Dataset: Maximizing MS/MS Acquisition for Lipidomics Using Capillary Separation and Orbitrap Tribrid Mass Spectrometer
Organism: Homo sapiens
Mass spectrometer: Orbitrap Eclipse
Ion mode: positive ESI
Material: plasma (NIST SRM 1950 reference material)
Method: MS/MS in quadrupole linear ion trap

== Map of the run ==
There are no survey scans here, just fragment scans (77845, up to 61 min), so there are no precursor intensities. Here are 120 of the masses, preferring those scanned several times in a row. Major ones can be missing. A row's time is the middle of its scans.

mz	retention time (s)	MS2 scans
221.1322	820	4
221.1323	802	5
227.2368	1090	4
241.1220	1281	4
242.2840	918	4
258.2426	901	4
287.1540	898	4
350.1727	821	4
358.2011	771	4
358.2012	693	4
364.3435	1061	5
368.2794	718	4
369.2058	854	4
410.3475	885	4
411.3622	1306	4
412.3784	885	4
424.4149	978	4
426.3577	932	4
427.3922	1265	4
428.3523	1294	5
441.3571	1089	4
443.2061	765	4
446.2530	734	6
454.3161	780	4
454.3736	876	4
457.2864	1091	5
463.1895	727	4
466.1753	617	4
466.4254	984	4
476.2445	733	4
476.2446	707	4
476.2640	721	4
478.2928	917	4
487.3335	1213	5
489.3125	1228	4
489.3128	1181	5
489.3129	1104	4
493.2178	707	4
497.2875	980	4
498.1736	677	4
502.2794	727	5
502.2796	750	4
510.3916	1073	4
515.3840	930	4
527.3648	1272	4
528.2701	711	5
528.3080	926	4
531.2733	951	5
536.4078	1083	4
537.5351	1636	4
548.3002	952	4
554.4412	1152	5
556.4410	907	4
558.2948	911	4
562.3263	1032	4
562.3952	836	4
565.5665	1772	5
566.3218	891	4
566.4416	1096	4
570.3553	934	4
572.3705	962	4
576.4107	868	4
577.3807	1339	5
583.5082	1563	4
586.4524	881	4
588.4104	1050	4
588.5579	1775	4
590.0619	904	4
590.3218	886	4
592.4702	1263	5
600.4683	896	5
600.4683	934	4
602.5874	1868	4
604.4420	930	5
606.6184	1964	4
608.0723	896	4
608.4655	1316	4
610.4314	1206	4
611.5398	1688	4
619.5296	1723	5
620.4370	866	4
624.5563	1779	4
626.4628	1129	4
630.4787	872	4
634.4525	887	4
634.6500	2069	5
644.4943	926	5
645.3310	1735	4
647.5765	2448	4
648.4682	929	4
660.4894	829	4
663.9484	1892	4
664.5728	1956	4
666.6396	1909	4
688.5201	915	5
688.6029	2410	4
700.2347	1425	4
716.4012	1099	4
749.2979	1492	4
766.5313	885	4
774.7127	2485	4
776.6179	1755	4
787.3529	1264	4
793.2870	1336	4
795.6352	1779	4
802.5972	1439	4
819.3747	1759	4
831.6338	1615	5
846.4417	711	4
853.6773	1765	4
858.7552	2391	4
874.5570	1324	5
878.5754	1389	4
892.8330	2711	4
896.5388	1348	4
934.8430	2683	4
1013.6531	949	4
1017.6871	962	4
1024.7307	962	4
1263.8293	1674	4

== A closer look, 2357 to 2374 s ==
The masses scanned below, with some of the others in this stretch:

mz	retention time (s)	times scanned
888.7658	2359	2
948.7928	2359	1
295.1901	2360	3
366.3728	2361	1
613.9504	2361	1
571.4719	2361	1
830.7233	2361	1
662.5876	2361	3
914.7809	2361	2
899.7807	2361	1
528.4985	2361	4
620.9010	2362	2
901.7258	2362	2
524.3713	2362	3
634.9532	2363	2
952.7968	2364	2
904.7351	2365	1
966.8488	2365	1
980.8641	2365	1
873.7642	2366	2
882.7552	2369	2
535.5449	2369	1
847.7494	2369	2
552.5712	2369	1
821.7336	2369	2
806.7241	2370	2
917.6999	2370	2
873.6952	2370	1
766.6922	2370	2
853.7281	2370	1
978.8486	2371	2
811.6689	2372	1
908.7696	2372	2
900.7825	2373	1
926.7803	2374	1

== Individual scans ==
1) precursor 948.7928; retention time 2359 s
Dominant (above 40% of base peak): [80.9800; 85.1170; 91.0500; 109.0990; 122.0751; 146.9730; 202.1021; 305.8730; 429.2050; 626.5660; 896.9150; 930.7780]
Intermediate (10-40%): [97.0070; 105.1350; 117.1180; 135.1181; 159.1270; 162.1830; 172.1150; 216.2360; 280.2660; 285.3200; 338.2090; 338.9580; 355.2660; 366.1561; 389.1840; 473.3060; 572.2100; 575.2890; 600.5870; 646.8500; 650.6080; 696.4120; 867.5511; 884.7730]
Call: Precursor loses H2O to 930.7780, CH2O2 + H2O to 884.7730. Ion formula probably C61H104NO6+. What was isolated is the M+2 isotope of that ion.

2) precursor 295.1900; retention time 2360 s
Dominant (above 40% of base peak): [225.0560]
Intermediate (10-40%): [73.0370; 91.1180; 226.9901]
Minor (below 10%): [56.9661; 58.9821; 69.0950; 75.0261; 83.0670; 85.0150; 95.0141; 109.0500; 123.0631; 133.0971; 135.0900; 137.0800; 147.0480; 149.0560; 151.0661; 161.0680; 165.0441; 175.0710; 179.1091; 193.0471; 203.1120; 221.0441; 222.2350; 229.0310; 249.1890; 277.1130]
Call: Reads as siloxane background ion. A better scan would help confirm this. Estimated probability 0.93.

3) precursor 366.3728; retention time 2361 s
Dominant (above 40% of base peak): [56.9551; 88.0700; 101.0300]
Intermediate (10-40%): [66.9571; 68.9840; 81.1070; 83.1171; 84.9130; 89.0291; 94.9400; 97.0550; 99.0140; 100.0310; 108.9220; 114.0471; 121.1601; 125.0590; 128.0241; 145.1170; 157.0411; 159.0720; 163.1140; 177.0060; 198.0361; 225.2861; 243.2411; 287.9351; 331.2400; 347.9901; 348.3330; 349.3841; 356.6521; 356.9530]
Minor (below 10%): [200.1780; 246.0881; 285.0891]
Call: Unassigned.

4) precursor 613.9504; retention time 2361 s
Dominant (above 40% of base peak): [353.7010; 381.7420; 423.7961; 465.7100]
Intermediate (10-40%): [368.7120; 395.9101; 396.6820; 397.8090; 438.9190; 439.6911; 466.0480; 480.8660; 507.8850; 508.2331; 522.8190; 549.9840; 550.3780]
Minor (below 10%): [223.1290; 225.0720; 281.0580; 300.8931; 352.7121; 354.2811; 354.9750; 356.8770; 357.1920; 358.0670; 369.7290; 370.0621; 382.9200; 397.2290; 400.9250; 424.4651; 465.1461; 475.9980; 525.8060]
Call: Reads as inorganic or metal-containing ion. Estimated probability 0.65.

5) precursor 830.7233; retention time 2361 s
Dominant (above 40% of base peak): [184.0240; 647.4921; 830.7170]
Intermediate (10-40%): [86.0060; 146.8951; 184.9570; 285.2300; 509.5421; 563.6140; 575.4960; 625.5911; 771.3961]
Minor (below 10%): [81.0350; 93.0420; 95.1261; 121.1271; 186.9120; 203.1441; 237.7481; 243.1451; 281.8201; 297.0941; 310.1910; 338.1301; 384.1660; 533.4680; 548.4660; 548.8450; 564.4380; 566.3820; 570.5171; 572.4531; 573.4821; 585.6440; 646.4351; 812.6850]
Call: Ion formula probably C52H96NO6+.

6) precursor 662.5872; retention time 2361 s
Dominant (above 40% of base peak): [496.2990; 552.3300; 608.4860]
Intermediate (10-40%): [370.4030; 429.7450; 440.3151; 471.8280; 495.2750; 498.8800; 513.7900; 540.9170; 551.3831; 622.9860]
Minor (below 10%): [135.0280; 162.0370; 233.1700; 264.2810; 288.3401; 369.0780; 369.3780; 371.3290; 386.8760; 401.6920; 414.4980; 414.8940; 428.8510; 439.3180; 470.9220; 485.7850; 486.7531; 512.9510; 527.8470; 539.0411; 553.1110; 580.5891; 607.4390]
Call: Ion formula probably C45H76NO2+. A better scan would help confirm this. Some main peaks are unassigned, so the spectrum may be mixed.

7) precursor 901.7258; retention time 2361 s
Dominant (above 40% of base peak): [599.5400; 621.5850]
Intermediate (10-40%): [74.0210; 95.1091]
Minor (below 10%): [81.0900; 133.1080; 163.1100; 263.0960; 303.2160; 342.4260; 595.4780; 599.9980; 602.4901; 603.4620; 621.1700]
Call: Ion formula C57H98NaO6+; adduct and structure open. A better scan would help confirm this.

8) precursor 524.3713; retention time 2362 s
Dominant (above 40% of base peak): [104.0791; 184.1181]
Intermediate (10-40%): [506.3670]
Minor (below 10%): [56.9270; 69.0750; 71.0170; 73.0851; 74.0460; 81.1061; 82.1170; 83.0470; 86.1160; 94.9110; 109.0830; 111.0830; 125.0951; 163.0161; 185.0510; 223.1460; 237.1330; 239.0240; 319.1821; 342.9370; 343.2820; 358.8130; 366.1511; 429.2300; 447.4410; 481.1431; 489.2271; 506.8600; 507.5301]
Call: Ion formula C26H55NO7P+; adduct and structure open. Some main peaks are unassigned, so the spectrum may be mixed.

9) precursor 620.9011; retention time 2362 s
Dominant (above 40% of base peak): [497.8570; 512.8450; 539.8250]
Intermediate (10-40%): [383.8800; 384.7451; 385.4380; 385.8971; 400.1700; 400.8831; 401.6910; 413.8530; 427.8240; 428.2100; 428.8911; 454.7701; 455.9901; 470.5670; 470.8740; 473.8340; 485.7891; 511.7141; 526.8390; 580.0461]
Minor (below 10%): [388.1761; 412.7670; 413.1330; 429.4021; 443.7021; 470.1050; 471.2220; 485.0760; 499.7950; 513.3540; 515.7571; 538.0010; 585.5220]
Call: Reads as inorganic or metal-containing ion. Estimated probability 0.65.

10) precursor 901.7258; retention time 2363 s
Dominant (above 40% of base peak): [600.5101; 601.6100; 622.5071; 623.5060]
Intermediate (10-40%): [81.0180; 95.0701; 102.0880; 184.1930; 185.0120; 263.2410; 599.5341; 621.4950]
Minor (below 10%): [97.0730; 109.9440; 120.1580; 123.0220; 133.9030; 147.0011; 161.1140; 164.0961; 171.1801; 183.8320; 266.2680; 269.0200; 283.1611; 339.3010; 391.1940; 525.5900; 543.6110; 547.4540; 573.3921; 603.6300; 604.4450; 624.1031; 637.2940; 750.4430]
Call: Ion formula probably C57H98NaO6+.

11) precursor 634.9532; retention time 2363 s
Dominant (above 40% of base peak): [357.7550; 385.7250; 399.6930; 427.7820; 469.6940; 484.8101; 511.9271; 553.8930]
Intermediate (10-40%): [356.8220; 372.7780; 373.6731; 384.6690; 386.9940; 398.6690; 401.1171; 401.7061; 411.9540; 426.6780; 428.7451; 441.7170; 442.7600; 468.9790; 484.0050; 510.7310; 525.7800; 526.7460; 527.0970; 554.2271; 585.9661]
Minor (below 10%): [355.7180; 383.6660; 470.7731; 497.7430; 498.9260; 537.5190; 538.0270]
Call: Reads as inorganic or metal-containing ion. Estimated probability 0.65.

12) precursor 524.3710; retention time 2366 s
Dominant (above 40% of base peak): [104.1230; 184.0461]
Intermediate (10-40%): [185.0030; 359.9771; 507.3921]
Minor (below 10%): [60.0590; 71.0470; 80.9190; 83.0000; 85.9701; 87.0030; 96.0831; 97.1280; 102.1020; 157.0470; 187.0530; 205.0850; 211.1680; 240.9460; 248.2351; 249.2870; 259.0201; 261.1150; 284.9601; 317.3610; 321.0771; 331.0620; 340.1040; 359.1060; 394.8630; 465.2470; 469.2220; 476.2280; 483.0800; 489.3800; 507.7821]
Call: Ion formula C26H55NO7P+; adduct and structure open. A better scan would help confirm this.

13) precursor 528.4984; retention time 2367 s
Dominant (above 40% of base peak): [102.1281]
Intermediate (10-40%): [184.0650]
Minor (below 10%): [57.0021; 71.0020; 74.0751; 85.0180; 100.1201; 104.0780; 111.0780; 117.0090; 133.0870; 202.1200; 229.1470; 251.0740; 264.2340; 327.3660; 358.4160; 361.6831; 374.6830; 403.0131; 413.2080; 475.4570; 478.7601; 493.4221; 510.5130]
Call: Tentative formulas, best first: C32H66NO4+, score 0.19.

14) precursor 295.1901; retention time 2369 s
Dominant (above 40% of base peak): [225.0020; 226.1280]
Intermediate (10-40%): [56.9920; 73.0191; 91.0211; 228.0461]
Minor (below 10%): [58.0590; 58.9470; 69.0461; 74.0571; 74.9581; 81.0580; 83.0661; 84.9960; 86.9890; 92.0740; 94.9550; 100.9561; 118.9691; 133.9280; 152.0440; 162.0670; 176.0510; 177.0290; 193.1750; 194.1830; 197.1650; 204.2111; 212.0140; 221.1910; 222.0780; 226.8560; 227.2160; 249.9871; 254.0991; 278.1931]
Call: Ion formula probably C17H27O4+. This ion alone may not settle the call. Some main peaks are unassigned, so the spectrum may be mixed.

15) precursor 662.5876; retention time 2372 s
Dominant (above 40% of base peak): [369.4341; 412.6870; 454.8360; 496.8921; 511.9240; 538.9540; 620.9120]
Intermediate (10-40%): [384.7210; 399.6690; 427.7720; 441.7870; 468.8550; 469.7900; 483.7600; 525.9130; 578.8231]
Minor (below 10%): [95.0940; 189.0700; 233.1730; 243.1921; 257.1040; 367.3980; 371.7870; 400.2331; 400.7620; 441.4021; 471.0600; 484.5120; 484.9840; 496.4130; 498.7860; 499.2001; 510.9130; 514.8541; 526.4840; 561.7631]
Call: Reads as inorganic or metal-containing ion. Estimated probability 0.65.

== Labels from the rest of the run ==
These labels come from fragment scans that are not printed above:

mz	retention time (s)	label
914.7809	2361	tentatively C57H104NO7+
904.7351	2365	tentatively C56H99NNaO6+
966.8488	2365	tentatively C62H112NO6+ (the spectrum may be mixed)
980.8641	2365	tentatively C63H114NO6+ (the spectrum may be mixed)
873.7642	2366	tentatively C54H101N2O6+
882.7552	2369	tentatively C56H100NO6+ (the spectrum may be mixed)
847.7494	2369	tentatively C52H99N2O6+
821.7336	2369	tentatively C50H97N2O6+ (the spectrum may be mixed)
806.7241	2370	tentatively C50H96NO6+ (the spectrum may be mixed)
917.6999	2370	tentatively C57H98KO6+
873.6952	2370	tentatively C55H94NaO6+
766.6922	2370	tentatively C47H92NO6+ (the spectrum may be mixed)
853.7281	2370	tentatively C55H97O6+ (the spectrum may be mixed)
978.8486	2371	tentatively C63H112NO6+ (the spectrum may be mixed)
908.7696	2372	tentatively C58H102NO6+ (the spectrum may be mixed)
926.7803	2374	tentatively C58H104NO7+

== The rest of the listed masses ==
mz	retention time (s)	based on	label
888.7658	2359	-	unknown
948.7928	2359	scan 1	perhaps an isotope peak of C61H104NO6+
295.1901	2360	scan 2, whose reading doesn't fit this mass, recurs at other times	unknown (perhaps background, or a peak's tail)
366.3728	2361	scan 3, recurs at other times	unknown (perhaps background, or a peak's tail)
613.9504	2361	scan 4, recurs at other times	probably an inorganic or metal-containing ion (perhaps background, or a peak's tail)
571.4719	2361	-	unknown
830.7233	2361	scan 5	tentatively C52H96NO6+
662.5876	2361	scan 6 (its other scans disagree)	tentatively C45H76NO2+ (the spectrum may be mixed)
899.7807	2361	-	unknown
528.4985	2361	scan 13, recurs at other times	unknown (perhaps background, or a peak's tail)
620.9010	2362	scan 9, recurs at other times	probably an inorganic or metal-containing ion (perhaps background, or a peak's tail)
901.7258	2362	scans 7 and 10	probably C57H98NaO6+
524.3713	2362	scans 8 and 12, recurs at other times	probably C26H55NO7P+ (the spectrum may be mixed) (perhaps background, or a peak's tail)
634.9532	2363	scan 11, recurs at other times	probably an inorganic or metal-containing ion (perhaps background, or a peak's tail)
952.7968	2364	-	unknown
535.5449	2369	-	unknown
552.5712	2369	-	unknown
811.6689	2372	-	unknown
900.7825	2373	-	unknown